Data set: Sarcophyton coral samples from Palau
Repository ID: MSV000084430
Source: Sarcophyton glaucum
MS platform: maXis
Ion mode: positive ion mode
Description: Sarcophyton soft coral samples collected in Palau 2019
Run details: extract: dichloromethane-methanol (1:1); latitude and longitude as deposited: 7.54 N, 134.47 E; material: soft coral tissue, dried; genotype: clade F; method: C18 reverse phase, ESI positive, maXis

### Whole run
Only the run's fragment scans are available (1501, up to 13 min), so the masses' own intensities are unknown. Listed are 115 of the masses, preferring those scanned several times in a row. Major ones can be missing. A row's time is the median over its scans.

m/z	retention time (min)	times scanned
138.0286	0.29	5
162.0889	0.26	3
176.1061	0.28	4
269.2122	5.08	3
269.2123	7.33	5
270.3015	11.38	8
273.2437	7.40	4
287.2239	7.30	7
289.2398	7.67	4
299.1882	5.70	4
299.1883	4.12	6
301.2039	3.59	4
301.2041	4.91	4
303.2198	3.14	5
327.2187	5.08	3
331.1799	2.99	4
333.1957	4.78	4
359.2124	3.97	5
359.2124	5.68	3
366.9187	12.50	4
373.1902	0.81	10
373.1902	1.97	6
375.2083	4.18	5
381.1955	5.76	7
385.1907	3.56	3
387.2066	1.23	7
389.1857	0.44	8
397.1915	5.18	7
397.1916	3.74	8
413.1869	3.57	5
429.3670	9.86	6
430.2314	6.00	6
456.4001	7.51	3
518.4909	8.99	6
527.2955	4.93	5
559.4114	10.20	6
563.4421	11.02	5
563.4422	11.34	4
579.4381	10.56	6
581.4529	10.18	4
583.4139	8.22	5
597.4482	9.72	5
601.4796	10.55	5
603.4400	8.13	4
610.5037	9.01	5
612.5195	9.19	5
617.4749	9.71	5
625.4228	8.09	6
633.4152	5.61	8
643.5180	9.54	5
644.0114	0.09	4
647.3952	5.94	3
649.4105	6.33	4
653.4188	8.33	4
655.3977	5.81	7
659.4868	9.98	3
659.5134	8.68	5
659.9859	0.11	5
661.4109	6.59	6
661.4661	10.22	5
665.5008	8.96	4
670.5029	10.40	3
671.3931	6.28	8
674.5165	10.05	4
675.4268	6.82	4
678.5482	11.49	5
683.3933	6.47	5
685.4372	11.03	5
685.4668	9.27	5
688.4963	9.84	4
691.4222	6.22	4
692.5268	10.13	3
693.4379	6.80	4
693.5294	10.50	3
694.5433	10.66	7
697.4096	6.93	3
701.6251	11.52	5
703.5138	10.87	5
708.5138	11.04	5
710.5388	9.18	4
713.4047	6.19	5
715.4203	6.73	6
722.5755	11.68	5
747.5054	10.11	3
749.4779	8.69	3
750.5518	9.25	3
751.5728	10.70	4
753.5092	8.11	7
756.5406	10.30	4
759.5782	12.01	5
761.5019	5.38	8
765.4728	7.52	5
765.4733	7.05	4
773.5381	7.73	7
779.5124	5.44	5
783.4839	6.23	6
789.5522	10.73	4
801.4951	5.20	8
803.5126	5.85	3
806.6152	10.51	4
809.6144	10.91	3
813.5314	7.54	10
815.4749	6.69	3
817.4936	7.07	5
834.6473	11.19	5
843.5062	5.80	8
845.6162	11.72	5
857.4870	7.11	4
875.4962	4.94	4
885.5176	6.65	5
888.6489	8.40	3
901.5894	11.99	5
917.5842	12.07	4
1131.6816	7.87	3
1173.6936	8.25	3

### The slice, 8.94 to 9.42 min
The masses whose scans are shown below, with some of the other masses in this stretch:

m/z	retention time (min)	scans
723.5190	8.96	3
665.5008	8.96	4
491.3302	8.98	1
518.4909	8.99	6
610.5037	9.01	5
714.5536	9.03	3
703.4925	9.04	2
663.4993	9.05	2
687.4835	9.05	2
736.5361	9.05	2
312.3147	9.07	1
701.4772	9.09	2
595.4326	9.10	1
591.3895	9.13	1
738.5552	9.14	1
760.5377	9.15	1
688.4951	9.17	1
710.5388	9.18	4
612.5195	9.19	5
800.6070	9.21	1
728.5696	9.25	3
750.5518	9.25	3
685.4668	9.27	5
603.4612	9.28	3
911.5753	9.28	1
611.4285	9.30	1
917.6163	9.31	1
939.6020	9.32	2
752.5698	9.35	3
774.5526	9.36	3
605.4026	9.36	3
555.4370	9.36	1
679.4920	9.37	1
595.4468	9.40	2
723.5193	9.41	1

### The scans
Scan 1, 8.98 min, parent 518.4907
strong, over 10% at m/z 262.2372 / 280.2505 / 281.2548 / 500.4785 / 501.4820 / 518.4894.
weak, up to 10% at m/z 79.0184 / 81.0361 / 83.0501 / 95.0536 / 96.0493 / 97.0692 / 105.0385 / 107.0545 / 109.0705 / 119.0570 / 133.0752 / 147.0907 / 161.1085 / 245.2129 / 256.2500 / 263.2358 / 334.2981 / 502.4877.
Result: Losses from the precursor: H2O to 500.4785. Small ions: 79.0184 C5H3O+.

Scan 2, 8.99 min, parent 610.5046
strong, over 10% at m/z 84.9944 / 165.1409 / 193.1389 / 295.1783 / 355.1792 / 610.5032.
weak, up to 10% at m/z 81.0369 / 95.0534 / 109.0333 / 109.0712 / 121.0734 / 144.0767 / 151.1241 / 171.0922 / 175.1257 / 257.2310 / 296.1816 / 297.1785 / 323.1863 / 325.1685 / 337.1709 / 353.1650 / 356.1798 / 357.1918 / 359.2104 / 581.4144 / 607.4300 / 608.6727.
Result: Small ions: 171.0922 C11H11N2+, 144.0767 C5H10N3O2+.

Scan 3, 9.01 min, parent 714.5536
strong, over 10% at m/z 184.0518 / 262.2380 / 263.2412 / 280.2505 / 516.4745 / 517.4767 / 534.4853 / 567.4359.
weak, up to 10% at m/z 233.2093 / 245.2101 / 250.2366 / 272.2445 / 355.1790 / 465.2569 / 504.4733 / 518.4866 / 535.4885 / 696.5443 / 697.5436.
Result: Tentatively the lipid HexCer 34:2;O3 (C40H75NO9, [M+H]+).
Peak assignments: 184.0518: C12H8O2+•; 262.2380: C14H32NO3+

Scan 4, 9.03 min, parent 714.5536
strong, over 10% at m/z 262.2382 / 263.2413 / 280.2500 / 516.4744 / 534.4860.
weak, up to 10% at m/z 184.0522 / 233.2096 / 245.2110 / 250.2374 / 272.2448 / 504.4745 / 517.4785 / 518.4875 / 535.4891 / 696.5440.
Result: Tentatively the lipid HexCer 34:2;O3 (C40H75NO9, [M+H]+).
Peak assignments: 245.2110: C14H29O3+; 262.2382: C14H32NO3+; 534.4860: C34H64NO3+

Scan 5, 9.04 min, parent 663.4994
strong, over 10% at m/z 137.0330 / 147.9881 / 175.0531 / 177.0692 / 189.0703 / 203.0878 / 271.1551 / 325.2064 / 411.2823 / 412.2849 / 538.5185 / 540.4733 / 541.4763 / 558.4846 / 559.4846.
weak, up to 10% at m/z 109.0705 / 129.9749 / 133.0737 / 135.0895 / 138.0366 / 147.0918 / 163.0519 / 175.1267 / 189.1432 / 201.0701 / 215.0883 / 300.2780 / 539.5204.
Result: Small ions: 147.0918 C9H11N2+.

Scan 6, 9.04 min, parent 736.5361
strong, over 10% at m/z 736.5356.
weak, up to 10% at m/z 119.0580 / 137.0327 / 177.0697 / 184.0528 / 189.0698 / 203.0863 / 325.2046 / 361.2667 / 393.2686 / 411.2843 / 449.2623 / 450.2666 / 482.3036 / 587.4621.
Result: Comes out with scan 3, and together they fit one molecule, C40H75NO9, as [M+H]+ there and [M+Na]+ here. Probably HexCer 34:2;O3, C40H75NO9, as [M+Na]+. This ion alone may not settle the call.
Peak assignments: 177.0697: C14H9+; 184.0528: C12H8O2+•; 189.0698: C15H9+; 203.0863: C16H11+; 325.2046: C21H27NO2+•; 450.2666: C19H41NNaO9+; 736.5356: C40H75NNaO9+ precursor

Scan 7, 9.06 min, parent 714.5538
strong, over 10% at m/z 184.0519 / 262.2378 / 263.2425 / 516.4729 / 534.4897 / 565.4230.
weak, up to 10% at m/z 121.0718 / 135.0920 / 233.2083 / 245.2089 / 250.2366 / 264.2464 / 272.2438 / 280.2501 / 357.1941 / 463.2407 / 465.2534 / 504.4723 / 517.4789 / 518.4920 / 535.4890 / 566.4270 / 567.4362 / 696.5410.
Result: Elutes with scan 6, and together they fit one molecule, C40H75NO9, as [M+Na]+ there and [M+H]+ here. Probably HexCer 34:2;O3, C40H75NO9, as [M+H]+.
Peak assignments: 184.0519: C12H8O2+•; 262.2378: C14H32NO3+; 518.4920: C34H64NO2+; 534.4897: C34H64NO3+; 535.4890: C38H63O+; 696.5410: C40H74NO8+ loss of H2O

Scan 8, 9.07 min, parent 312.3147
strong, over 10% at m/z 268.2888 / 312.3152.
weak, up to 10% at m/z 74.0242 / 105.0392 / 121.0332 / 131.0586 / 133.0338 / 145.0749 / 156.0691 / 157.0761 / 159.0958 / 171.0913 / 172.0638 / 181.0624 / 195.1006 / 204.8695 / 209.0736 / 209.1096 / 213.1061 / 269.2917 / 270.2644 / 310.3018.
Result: Small ions: 74.0242 C2H4NO2+.

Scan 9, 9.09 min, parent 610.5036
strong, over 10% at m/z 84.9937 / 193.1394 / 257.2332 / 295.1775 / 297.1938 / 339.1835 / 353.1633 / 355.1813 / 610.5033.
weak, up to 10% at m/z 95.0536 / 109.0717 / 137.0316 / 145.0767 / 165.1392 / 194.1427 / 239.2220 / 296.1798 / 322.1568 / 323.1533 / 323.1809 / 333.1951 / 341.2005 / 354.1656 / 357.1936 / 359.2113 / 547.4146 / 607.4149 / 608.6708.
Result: Small ions: 165.1392 C10H17N2+.

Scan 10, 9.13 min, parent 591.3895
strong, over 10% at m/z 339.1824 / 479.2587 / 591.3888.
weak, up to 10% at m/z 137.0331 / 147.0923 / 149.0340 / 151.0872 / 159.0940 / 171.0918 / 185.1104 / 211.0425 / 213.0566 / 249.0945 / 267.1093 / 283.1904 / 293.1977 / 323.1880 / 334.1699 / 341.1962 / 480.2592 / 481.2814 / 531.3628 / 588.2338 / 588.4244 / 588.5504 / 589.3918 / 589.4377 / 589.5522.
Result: Small ions: 171.0918 C11H11N2+, 151.0872 C8H11N2O+.

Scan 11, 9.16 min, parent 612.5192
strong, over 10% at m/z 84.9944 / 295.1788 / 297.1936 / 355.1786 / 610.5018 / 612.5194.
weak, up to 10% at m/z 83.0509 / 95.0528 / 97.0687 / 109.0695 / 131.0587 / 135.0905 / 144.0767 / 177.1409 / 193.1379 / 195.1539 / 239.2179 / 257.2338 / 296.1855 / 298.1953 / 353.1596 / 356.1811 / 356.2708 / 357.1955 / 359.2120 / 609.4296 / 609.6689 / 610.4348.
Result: Small ions: 144.0767 C5H10N3O2+.

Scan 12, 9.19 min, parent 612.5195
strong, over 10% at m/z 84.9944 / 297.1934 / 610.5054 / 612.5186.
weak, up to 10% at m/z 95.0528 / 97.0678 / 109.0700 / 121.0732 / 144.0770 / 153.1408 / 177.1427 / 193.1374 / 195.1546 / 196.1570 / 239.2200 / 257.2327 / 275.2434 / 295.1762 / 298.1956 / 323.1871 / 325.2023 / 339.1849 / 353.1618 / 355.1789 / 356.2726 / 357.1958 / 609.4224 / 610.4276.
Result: Small ions: 144.0770 C5H10N3O2+.

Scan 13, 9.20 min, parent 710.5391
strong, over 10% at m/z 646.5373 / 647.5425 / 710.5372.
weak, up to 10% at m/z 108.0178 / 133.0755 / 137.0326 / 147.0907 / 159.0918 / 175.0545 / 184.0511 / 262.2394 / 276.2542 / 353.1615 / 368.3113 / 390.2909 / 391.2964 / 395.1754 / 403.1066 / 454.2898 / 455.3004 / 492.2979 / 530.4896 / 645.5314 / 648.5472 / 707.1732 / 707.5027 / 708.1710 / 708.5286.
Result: Small ions: 159.0918 C10H11N2+, 133.0755 C8H9N2+.

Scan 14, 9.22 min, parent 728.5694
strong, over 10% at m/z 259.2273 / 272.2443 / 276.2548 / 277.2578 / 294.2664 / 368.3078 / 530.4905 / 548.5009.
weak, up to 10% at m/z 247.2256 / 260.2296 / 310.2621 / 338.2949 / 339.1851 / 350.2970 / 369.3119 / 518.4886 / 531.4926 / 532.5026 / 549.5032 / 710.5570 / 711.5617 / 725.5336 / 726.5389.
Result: Tentative composition C41H78NO9+. A better scan would help confirm this.

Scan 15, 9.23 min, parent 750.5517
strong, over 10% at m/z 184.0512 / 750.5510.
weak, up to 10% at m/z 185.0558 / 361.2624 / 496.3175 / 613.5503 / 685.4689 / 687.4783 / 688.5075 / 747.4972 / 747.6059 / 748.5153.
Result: Probably HexCer 35:2;O3, C41H77NO9, as [M+Na]+. This ion alone may not settle the call.
Peak assignments: 184.0512: C12H8O2+•; 750.5510: C41H77NNaO9+ precursor

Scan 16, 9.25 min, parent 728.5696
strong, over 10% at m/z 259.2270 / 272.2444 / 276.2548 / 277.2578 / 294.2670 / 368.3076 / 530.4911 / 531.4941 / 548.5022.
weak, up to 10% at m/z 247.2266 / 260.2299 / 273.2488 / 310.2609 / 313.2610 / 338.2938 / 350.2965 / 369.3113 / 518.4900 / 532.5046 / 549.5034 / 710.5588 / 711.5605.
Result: Comes out with scan 15, and together they fit one molecule, C41H77NO9, as [M+Na]+ there and [M+H]+ here. So this ion is probably C41H78NO9+.

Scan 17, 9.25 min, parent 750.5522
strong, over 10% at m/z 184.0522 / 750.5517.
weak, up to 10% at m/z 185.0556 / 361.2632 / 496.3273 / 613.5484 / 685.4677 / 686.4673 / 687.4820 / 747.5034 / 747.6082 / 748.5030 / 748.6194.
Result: Probably HexCer 35:2;O3, C41H77NO9, as [M+Na]+. This ion alone may not settle the call.
Peak assignments: 184.0522: C12H8O2+•; 496.3273: C27H46NO7+; 750.5517: C41H77NNaO9+ precursor

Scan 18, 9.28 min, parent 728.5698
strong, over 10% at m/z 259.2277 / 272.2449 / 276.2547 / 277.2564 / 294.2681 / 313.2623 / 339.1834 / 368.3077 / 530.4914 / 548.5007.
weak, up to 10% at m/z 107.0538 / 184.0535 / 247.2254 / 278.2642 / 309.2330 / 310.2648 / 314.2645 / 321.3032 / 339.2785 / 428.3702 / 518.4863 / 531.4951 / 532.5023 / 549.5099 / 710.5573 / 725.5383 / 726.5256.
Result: Appears at about the same time as scan 15, and together they fit one molecule, C41H77NO9, as [M+Na]+ there and [M+H]+ here. The ion is then C41H78NO9+.

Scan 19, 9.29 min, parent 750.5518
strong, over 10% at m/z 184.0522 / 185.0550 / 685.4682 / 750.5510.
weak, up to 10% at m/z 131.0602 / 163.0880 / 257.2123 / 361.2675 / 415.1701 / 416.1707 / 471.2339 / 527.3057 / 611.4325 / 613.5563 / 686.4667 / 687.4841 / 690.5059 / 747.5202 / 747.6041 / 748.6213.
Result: Probably HexCer 35:2;O3, C41H77NO9, as [M+Na]+. This ion alone may not settle the call.
Peak assignments: 184.0522: C12H8O2+•; 750.5510: C41H77NNaO9+ precursor

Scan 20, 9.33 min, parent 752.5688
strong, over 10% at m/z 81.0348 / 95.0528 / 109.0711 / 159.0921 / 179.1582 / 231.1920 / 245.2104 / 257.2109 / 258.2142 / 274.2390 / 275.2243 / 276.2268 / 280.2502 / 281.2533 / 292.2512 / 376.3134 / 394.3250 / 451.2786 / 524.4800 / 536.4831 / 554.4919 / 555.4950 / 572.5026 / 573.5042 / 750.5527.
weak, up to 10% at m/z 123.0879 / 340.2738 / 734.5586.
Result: Losses from the precursor: C6H12O6 to 572.5026. Small ions: 159.0921 C10H11N2+.

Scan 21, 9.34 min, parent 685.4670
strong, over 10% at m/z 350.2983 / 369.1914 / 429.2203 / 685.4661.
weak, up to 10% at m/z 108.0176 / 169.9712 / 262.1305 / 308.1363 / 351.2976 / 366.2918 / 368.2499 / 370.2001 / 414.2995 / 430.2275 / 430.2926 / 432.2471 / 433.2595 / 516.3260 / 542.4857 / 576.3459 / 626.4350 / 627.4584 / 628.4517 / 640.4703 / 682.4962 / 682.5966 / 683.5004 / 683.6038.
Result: Unassigned.

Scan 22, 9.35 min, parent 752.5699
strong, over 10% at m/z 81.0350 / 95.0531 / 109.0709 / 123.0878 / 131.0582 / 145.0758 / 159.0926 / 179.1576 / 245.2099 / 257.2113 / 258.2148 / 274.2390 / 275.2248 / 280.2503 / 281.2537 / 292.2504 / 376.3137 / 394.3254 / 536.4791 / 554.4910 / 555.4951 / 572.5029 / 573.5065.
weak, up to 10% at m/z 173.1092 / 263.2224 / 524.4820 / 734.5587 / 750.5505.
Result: Small ions: 145.0758 C9H9N2+.

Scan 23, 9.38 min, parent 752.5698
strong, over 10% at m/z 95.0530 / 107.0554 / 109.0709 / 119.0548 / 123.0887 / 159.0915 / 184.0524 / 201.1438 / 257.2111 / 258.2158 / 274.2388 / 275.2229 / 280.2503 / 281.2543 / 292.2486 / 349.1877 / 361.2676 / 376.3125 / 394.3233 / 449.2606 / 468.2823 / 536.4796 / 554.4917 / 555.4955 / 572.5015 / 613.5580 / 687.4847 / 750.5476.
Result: Tentative composition C43H78NO9+.

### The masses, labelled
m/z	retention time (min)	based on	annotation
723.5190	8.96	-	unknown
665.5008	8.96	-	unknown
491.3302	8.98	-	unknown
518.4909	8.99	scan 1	unknown
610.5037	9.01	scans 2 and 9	unknown
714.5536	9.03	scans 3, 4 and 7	likely HexCer 34:2;O3, C40H75NO9 [M+H]+
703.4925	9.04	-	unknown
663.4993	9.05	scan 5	unknown
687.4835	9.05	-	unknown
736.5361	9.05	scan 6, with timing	probably [M+Na]+ of the molecule that gives 714.5536 (likely HexCer 34:2;O3)
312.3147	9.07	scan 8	unknown
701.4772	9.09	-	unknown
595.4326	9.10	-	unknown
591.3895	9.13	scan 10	unknown
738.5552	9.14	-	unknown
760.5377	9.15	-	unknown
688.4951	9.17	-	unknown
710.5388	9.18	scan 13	unknown
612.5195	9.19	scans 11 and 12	unknown
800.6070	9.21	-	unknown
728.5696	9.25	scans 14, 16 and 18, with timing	probably [M+H]+ of the molecule that gives 750.5518 (likely HexCer 35:2;O3)
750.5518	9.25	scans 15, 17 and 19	likely HexCer 35:2;O3, C41H77NO9 [M+Na]+
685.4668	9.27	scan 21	unknown
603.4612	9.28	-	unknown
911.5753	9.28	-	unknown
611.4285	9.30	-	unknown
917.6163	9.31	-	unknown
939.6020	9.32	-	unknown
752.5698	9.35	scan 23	tentatively C43H78NO9+
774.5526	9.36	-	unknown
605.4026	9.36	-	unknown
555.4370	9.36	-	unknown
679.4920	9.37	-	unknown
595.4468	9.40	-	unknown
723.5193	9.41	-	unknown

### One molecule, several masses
- At 9.03 min, 2 masses probably come from one molecule, likely HexCer 34:2;O3 (C40H75NO9): 714.5536 [M+H]+ and 736.5361 [M+Na]+.
- At 9.25 min, 2 masses probably come from one molecule, likely HexCer 35:2;O3 (C41H77NO9): 750.5518 [M+Na]+ and 728.5696 [M+H]+.